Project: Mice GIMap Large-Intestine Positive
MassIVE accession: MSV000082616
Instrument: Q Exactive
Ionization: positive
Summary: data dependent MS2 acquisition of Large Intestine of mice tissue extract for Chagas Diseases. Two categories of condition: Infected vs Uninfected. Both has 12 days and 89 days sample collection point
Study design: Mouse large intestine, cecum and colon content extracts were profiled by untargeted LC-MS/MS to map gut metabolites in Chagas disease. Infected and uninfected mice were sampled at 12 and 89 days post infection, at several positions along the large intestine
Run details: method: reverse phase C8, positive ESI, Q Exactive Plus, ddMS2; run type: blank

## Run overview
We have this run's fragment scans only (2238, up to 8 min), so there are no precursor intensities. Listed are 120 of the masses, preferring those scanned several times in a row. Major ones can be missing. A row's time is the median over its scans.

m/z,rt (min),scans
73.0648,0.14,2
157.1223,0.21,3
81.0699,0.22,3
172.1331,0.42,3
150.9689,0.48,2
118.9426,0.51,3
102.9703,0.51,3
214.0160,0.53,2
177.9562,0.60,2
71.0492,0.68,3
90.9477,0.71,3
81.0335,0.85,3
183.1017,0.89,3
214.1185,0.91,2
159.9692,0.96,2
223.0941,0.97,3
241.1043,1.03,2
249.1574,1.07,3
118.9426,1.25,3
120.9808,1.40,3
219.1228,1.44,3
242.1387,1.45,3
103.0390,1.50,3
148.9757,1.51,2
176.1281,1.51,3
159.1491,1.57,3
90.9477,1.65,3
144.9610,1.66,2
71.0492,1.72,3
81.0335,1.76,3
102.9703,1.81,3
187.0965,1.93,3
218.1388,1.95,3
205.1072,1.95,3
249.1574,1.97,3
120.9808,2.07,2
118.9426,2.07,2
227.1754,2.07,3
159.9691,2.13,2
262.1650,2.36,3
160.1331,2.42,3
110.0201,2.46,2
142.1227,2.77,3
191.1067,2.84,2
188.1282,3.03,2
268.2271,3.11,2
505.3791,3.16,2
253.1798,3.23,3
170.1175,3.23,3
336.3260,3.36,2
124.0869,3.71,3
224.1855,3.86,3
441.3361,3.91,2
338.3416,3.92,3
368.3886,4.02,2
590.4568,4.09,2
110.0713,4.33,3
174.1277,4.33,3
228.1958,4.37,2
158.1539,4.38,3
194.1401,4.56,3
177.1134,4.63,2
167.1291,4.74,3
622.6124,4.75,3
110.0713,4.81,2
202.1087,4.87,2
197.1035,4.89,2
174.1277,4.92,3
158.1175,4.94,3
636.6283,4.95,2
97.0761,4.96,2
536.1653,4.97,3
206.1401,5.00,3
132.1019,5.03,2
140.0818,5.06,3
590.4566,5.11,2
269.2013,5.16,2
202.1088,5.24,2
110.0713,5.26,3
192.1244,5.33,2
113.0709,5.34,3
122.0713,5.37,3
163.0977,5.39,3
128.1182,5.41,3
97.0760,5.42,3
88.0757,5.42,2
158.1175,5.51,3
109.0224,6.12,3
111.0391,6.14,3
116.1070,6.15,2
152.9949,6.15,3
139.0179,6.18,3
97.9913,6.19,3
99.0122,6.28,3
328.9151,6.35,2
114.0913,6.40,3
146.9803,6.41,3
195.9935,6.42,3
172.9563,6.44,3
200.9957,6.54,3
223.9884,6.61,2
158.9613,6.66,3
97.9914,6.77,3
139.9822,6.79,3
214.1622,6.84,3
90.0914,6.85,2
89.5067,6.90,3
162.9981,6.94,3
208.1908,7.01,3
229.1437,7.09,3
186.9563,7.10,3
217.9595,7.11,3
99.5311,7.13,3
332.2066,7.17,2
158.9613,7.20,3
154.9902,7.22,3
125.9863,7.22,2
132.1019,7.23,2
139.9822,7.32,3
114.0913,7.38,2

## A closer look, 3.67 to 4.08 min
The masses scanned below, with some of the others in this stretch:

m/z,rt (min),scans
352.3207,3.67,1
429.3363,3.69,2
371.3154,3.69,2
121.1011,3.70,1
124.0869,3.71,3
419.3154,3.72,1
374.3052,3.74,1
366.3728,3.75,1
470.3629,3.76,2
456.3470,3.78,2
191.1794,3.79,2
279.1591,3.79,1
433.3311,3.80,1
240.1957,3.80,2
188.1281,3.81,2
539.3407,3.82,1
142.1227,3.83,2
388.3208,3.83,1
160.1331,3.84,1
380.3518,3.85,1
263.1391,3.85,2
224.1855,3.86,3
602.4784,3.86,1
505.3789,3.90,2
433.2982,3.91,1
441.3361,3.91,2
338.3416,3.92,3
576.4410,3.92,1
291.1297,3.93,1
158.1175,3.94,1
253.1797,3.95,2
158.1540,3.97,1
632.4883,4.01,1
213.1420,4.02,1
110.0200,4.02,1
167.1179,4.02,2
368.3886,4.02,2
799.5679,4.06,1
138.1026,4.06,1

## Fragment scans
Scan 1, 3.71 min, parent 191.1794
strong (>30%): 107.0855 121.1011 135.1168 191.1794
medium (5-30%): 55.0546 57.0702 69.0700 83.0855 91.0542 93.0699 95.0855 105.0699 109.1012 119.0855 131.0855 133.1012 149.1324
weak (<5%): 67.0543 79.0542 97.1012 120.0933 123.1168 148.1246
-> Composition C14H23+; not identified further.
Annotated peaks: 55.0546 C4H7+; 57.0702 C4H9+; 69.0700 C5H9+; 79.0542 C6H7+; 83.0855 C6H11+; 91.0542 C7H7+; 93.0699 C7H9+ loss of C7H14; 95.0855 C7H11+ loss of C7H12; 105.0699 C8H9+ loss of C6H14; 107.0855 C8H11+ loss of C6H12; 109.1012 C8H13+ loss of C6H10; 119.0855 C9H11+ loss of C5H12; 121.1011 C9H13+ loss of C5H10; 133.1012 C10H13+ loss of C4H10; 135.1168 C10H15+ loss of C4H8; 149.1324 C11H17+ loss of C3H6; 191.1794 C14H23+ precursor

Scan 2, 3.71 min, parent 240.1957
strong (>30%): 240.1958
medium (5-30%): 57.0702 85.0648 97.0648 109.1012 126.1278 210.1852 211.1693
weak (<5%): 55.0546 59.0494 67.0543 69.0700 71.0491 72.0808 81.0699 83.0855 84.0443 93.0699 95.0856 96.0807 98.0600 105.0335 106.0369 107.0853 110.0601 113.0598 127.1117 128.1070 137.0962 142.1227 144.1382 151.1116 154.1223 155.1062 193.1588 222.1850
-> Composition C14H26NO2+; not identified further.
Annotated peaks: 55.0546 C4H7+; 57.0702 C4H9+; 59.0494 C3H7O+; 67.0543 C5H7+; 69.0700 C5H9+; 71.0491 C4H7O+; 72.0808 C4H10N+; 81.0699 C6H9+; 83.0855 C6H11+; 84.0443 C4H6NO+; 85.0648 C5H9O+; 93.0699 C7H9+; 95.0856 C7H11+; 96.0807 C6H10N+; 97.0648 C6H9O+; 98.0600 C5H8NO+; 105.0335 C7H5O+; 107.0853 C8H11+; 109.1012 C8H13+; 110.0601 C6H8NO+; 113.0598 C6H9O2+; 126.1278 C8H16N+; 127.1117 C8H15O+; 128.1070 C7H14NO+; 137.0962 C9H13O+; 142.1227 C8H16NO+ loss of C6H10O; 144.1382 C8H18NO+ loss of C6H8O; 151.1116 C10H15O+ loss of C4H11NO; 154.1223 C9H16NO+ loss of C5H10O; 155.1062 C9H15O2+ loss of C5H11N; 193.1588 C13H21O+ loss of CH5NO; 210.1852 C13H24NO+ loss of CH2O; 211.1693 C13H23O2+ loss of CH3N; 222.1850 C14H24NO+ loss of H2O; 240.1958 C14H26NO2+ precursor

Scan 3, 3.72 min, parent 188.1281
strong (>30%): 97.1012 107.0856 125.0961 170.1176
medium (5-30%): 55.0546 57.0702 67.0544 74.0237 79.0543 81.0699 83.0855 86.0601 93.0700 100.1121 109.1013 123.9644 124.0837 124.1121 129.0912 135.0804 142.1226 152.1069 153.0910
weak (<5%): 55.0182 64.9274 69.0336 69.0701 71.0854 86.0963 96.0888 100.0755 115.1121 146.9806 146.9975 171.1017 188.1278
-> Ion C9H18NO3+, likely [M+H]+ of C9H17NO3; structure open. Class: Fatty Acyls.
Annotated peaks: 55.0182 C3H3O+; 55.0546 C4H7+; 57.0702 C4H9+; 67.0544 C5H7+; 69.0336 C4H5O+; 69.0701 C5H9+; 74.0237 C2H4NO2+; 79.0543 C6H7+; 81.0699 C6H9+; 83.0855 C6H11+; 86.0601 C4H8NO+; 93.0700 C7H9+; 97.1012 C7H13+ loss of C2H5NO3; 100.0755 C5H10NO+ loss of C4H8O2; 100.1121 C6H14N+ loss of C3H4O3; 107.0856 C8H11+; 109.1013 C8H13+ loss of CH5NO3; 124.1121 C8H14N+ loss of CH2O2 + H2O; 125.0961 C8H13O+ loss of CH5NO2; 129.0912 C7H13O2+ loss of C2H5NO; 135.0804 C9H11O+ loss of 2 H2O + NH3; 142.1226 C8H16NO+ loss of CH2O2; 152.1069 C9H14NO+ loss of 2 H2O; 153.0910 C9H13O2+ loss of H2O + NH3; 170.1176 C9H16NO2+ loss of H2O; 188.1278 C9H18NO3+ precursor
Candidates for C9H17NO3 [M+H]+, with the chance of each: 9-amino-9-oxononanoic acid, NC(=O)CCCCCCCC(=O)O: 32%; 8-amino-7-oxononanoic acid, CC(N)C(=O)CCCCCC(=O)O: 7%; 8-amino-2-methyl-8-oxooctanoic acid, CC(CCCCCC(N)=O)C(=O)O: 5%; something else: 56%

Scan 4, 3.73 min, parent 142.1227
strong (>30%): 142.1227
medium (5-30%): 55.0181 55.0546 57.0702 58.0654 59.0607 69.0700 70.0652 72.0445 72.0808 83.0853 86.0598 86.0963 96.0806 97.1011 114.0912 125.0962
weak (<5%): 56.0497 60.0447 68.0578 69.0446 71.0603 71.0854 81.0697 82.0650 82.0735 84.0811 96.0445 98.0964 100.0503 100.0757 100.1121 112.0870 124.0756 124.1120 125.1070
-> Composition C8H16NO+; not identified further. May be an in-source fragment.
Annotated peaks: 55.0181 C3H3O+ loss of C5H13N; 55.0546 C4H7+ loss of C4H9NO; 56.0497 C3H6N+ loss of C5H10O; 57.0702 C4H9+ loss of C4H7NO; 58.0654 C3H8N+ loss of C5H8O; 60.0447 C2H6NO+ loss of C6H10; 69.0700 C5H9+ loss of C3H7NO; 70.0652 C4H8N+ loss of C4H8O; 71.0854 C5H11+ loss of C3H5NO; 72.0445 C3H6NO+ loss of C5H10; 72.0808 C4H10N+ loss of C4H6O; 81.0697 C6H9+ loss of C2H7NO; 82.0650 C5H8N+ loss of C3H8O; 83.0853 C6H11+ loss of C2H5NO; 84.0811 C5H10N+ loss of C3H6O; 86.0598 C4H8NO+ loss of C4H8; 86.0963 C5H12N+ loss of C3H4O; 96.0806 C6H10N+ loss of C2H6O; 97.1011 C7H13+ loss of CH3NO; 98.0964 C6H12N+ loss of C2H4O; 100.0757 C5H10NO+ loss of C3H6; 100.1121 C6H14N+ loss of C2H2O; 114.0912 C6H12NO+ loss of C2H4; 124.1120 C8H14N+ loss of H2O; 125.0962 C8H13O+ loss of NH3; 142.1227 C8H16NO+ precursor

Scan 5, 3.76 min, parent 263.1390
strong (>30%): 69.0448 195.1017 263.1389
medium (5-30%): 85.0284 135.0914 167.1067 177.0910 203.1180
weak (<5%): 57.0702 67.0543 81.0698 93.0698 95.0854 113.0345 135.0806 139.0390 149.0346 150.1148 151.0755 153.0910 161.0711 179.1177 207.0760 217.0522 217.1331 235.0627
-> Composition C14H19N2O3+; not identified further.
Annotated peaks: 57.0702 C4H9+; 69.0448 C3H5N2+; 85.0284 C4H5O2+; 135.0914 C8H11N2+; 153.0910 C9H13O2+; 167.1067 C10H15O2+ loss of C4H4N2O; 177.0910 C11H13O2+ loss of C3H6N2O; 179.1177 C10H15N2O+ loss of C4H4O2; 195.1017 C11H15O3+ loss of C3H4N2; 203.1180 C12H15N2O+ loss of C2H4O2; 263.1389 C14H19N2O3+ precursor

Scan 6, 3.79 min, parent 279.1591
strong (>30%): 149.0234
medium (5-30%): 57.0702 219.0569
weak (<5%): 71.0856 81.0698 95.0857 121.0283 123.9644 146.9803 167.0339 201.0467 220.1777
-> Ion C16H23O4+, likely [M+H]+ of C16H22O4; structure open. Class: Benzene and substituted derivatives.
Annotated peaks: 57.0702 C4H9+; 121.0283 C7H5O2+; 149.0234 C8H5O3+

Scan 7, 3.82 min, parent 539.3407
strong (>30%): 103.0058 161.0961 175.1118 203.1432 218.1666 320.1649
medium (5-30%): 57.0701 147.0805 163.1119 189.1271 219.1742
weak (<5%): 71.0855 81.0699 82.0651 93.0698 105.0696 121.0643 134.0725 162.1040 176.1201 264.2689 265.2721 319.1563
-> Fragments with one fitting formula: 163.1119 C11H15O+, 57.0701 C4H9+. No formula scored well. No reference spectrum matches.

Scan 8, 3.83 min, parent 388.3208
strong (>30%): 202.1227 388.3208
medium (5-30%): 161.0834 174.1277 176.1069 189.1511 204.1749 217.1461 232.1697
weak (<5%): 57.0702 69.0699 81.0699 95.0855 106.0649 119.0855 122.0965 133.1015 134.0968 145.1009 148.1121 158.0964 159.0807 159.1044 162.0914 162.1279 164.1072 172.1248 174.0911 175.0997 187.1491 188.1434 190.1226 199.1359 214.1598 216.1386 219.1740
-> Ion C25H42NO2+, likely [M+H]+ of C25H41NO2; structure open.
Annotated peaks: 57.0702 C4H9+; 69.0699 C5H9+; 119.0855 C9H11+; 122.0965 C8H12N+; 133.1015 C10H13+; 134.0968 C9H12N+; 145.1009 C11H13+; 148.1121 C10H14N+; 158.0964 C11H12N+; 159.0807 C11H11O+; 161.0834 C10H11NO+•; 162.0914 C10H12NO+; 164.1072 C10H14NO+; 174.0911 C11H12NO+; 174.1277 C12H16N+; 176.1069 C11H14NO+; 187.1491 C14H19+; 188.1434 C13H18N+; 189.1511 C13H19N+•; 190.1226 C12H16NO+; 202.1227 C13H16NO+; 204.1749 C14H22N+; 214.1598 C15H20N+; 216.1386 C14H18NO+; 217.1461 C14H19NO+•; 219.1740 C15H23O+; 232.1697 C15H22NO+; 388.3208 C25H42NO2+ precursor

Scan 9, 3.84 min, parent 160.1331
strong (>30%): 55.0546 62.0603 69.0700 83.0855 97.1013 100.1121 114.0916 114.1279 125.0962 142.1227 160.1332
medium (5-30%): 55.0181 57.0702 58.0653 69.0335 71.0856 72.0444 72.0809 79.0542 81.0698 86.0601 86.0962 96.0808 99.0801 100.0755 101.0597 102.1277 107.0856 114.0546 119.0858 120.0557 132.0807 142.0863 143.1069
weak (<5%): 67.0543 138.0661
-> Composition C8H18NO2+; not identified further.
Annotated peaks: 55.0181 C3H3O+; 55.0546 C4H7+; 57.0702 C4H9+; 58.0653 C3H8N+; 62.0603 C2H8NO+ loss of C6H10O; 67.0543 C5H7+; 69.0335 C4H5O+; 69.0700 C5H9+ loss of C3H9NO2; 71.0856 C5H11+ loss of C3H7NO2; 72.0444 C3H6NO+ loss of C5H12O; 72.0809 C4H10N+ loss of C4H8O2; 79.0542 C6H7+; 81.0698 C6H9+; 83.0855 C6H11+ loss of C2H7NO2; 86.0601 C4H8NO+ loss of C4H10O; 86.0962 C5H12N+ loss of C3H6O2; 96.0808 C6H10N+; 97.1013 C7H13+ loss of CH5NO2; 99.0801 C6H11O+ loss of C2H7NO; 100.0755 C5H10NO+ loss of C3H8O; 100.1121 C6H14N+ loss of C2H4O2; 101.0597 C5H9O2+ loss of C3H9N; 102.1277 C6H16N+ loss of C2H2O2; 107.0856 C8H11+ loss of 2 H2O + NH3; 114.0916 C6H12NO+ loss of C2H6O; 114.1279 C7H16N+ loss of CH2O2; 125.0962 C8H13O+ loss of H2O + NH3; 142.1227 C8H16NO+ loss of H2O; 143.1069 C8H15O2+ loss of NH3; 160.1332 C8H18NO2+ precursor

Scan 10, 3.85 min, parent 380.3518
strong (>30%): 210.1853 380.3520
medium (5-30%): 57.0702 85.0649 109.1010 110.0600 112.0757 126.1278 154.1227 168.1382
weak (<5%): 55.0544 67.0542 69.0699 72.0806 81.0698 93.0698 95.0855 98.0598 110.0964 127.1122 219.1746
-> Best ion formula, uncertain: C24H46NO2+.
Annotated peaks: 57.0702 C4H9+; 67.0542 C5H7+; 69.0699 C5H9+; 72.0806 C4H10N+; 81.0698 C6H9+; 85.0649 C5H9O+; 109.1010 C8H13+; 110.0600 C6H8NO+; 112.0757 C6H10NO+; 126.1278 C8H16N+; 154.1227 C9H16NO+; 168.1382 C10H18NO+; 210.1853 C13H24NO+; 380.3520 C24H46NO2+ precursor

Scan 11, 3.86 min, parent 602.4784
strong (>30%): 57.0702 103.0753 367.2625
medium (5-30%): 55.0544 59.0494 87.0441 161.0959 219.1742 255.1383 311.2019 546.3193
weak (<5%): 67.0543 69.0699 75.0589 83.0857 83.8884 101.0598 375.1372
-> Fragments with one fitting formula: 103.0753 C5H11O2+, 87.0441 C4H7O2+, 59.0494 C3H7O+, 57.0702 C4H9+, 55.0544 C4H7+. Candidate ion formulas, none certain: C37H64NO5+ 0.49. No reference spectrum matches.

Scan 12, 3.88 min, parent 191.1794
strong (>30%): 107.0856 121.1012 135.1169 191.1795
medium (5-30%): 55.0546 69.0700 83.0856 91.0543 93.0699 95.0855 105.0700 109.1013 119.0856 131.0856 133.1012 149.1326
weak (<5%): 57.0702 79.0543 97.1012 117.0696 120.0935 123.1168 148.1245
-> Composition C14H23+; not identified further.
Annotated peaks: 55.0546 C4H7+; 57.0702 C4H9+; 69.0700 C5H9+; 79.0543 C6H7+; 83.0856 C6H11+; 91.0543 C7H7+; 93.0699 C7H9+ loss of C7H14; 95.0855 C7H11+ loss of C7H12; 105.0700 C8H9+ loss of C6H14; 107.0856 C8H11+ loss of C6H12; 109.1013 C8H13+ loss of C6H10; 119.0856 C9H11+ loss of C5H12; 121.1012 C9H13+ loss of C5H10; 133.1012 C10H13+ loss of C4H10; 135.1169 C10H15+ loss of C4H8; 149.1326 C11H17+ loss of C3H6; 191.1795 C14H23+ precursor

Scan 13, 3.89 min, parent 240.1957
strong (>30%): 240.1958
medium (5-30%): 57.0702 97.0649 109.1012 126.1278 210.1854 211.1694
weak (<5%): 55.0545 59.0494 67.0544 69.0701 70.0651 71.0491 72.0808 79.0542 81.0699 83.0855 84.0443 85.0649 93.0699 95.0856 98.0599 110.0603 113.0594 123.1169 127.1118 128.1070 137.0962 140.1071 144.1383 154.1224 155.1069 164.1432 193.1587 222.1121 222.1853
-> Composition C14H26NO2+; not identified further.
Annotated peaks: 55.0545 C4H7+; 57.0702 C4H9+; 59.0494 C3H7O+; 67.0544 C5H7+; 69.0701 C5H9+; 72.0808 C4H10N+; 81.0699 C6H9+; 83.0855 C6H11+; 84.0443 C4H6NO+; 85.0649 C5H9O+; 93.0699 C7H9+; 95.0856 C7H11+; 97.0649 C6H9O+; 98.0599 C5H8NO+; 109.1012 C8H13+; 110.0603 C6H8NO+; 126.1278 C8H16N+; 127.1118 C8H15O+; 128.1070 C7H14NO+; 137.0962 C9H13O+; 140.1071 C8H14NO+; 144.1383 C8H18NO+ loss of C6H8O; 154.1224 C9H16NO+ loss of C5H10O; 155.1069 C9H15O2+ loss of C5H11N; 164.1432 C11H18N+ loss of C3H8O2; 193.1587 C13H21O+ loss of CH5NO; 210.1854 C13H24NO+ loss of CH2O; 211.1694 C13H23O2+ loss of CH3N; 222.1853 C14H24NO+ loss of H2O; 240.1958 C14H26NO2+ precursor

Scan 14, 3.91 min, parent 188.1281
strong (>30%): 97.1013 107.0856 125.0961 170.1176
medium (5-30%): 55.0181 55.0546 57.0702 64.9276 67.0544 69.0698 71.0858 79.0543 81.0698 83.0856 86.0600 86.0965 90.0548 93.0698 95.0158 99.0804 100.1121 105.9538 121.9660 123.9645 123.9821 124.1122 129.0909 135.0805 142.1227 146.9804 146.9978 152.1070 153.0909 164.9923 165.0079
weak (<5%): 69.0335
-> Ion C9H18NO3+, likely [M+H]+ of C9H17NO3; structure open. Class: Fatty Acyls.
Annotated peaks: 55.0181 C3H3O+; 55.0546 C4H7+; 57.0702 C4H9+; 67.0544 C5H7+; 69.0335 C4H5O+; 69.0698 C5H9+; 71.0858 C5H11+; 79.0543 C6H7+; 81.0698 C6H9+; 83.0856 C6H11+; 86.0600 C4H8NO+; 86.0965 C5H12N+; 90.0548 C3H8NO2+ loss of C6H10O; 93.0698 C7H9+; 97.1013 C7H13+ loss of C2H5NO3; 99.0804 C6H11O+ loss of C3H7NO2; 100.1121 C6H14N+ loss of C3H4O3; 107.0856 C8H11+; 124.1122 C8H14N+ loss of CH2O2 + H2O; 125.0961 C8H13O+ loss of CH5NO2; 129.0909 C7H13O2+ loss of C2H5NO; 135.0805 C9H11O+ loss of 2 H2O + NH3; 142.1227 C8H16NO+ loss of CH2O2; 152.1070 C9H14NO+ loss of 2 H2O; 153.0909 C9H13O2+ loss of H2O + NH3; 170.1176 C9H16NO2+ loss of H2O
Candidates for C9H17NO3 [M+H]+, with the chance of each: 9-amino-9-oxononanoic acid, NC(=O)CCCCCCCC(=O)O: 31%; 8-amino-7-oxononanoic acid, CC(N)C(=O)CCCCCC(=O)O: 7%; 8-amino-2-methyl-8-oxooctanoic acid, CC(CCCCCC(N)=O)C(=O)O: 5%; something else: 57%

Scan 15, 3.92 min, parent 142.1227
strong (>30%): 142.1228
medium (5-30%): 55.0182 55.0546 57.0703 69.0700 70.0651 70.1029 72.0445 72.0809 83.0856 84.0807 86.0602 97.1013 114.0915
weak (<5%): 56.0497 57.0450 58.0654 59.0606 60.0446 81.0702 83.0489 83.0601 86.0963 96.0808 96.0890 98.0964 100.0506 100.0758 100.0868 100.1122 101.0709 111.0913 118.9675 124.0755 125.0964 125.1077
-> Composition C8H16NO+; not identified further. May be an in-source fragment.
Annotated peaks: 55.0182 C3H3O+ loss of C5H13N; 55.0546 C4H7+ loss of C4H9NO; 56.0497 C3H6N+ loss of C5H10O; 57.0703 C4H9+ loss of C4H7NO; 58.0654 C3H8N+ loss of C5H8O; 60.0446 C2H6NO+ loss of C6H10; 69.0700 C5H9+ loss of C3H7NO; 70.0651 C4H8N+ loss of C4H8O; 72.0445 C3H6NO+ loss of C5H10; 72.0809 C4H10N+ loss of C4H6O; 81.0702 C6H9+ loss of C2H7NO; 83.0489 C5H7O+ loss of C3H9N; 83.0856 C6H11+ loss of C2H5NO; 84.0807 C5H10N+ loss of C3H6O; 86.0602 C4H8NO+ loss of C4H8; 86.0963 C5H12N+ loss of C3H4O; 96.0808 C6H10N+ loss of C2H6O; 97.1013 C7H13+ loss of CH3NO; 98.0964 C6H12N+ loss of C2H4O; 100.0758 C5H10NO+ loss of C3H6; 100.1122 C6H14N+ loss of C2H2O; 114.0915 C6H12NO+ loss of C2H4; 125.0964 C8H13O+ loss of NH3; 142.1228 C8H16NO+ precursor

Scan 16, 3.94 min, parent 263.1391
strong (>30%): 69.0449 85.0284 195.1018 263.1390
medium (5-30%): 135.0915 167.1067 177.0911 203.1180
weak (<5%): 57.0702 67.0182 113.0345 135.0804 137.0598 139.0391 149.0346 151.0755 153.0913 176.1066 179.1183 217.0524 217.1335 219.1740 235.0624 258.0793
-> Composition C14H19N2O3+; not identified further.
Annotated peaks: 57.0702 C4H9+; 69.0449 C3H5N2+; 85.0284 C4H5O2+; 135.0915 C8H11N2+; 151.0755 C9H11O2+; 153.0913 C9H13O2+; 167.1067 C10H15O2+ loss of C4H4N2O; 177.0911 C11H13O2+ loss of C3H6N2O; 179.1183 C10H15N2O+ loss of C4H4O2; 195.1018 C11H15O3+ loss of C3H4N2; 203.1180 C12H15N2O+ loss of C2H4O2; 263.1390 C14H19N2O3+ precursor

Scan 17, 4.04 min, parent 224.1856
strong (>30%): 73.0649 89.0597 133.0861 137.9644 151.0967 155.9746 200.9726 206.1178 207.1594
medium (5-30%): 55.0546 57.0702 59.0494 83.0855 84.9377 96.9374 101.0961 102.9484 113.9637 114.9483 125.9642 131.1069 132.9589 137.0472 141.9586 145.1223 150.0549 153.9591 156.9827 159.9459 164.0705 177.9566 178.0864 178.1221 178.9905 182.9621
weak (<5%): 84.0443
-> Best ion formula, uncertain: C10H26NO4+. Another ion of the same compound would help confirm this.
Annotated peaks: 55.0546 C4H7+; 57.0702 C4H9+; 59.0494 C3H7O+; 73.0649 C4H9O+; 83.0855 C6H11+; 89.0597 C4H9O2+; 101.0961 C6H13O+; 131.1069 C7H15O2+; 145.1223 C8H17O2+; 151.0967 C6H15O4+ loss of C4H11N; 207.1594 C10H23O4+ loss of NH3

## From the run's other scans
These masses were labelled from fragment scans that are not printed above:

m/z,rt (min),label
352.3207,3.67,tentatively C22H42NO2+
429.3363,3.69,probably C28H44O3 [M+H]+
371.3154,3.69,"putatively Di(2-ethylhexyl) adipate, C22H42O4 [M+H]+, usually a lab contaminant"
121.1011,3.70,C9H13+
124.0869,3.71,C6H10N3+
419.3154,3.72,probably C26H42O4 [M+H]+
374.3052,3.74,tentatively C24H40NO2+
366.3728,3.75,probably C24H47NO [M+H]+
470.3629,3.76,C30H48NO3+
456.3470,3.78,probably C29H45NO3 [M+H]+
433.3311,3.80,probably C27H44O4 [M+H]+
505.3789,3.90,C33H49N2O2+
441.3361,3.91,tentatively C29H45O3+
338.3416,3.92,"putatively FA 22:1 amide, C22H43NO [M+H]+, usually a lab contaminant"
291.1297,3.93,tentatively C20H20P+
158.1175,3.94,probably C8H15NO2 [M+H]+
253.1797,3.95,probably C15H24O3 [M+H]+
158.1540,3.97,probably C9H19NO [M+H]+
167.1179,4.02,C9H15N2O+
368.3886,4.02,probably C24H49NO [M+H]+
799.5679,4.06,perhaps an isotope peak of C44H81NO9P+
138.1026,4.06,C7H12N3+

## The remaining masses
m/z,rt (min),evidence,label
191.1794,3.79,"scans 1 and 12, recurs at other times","C14H23+ (perhaps background, or a peak's tail)"
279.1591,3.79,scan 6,probably C16H22O4 [M+H]+
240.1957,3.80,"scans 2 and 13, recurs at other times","C14H26NO2+ (perhaps background, or a peak's tail)"
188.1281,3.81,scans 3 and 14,probably C9H17NO3 [M+H]+
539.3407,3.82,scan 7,no label
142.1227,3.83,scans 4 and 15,C8H16NO+
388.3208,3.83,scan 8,probably C25H41NO2 [M+H]+
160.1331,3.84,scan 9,C8H18NO2+
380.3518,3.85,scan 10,tentatively C24H46NO2+
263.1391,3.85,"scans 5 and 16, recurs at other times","C14H19N2O3+ (perhaps background, or a peak's tail)"
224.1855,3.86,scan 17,tentatively C10H26NO4+
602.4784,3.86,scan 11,no label
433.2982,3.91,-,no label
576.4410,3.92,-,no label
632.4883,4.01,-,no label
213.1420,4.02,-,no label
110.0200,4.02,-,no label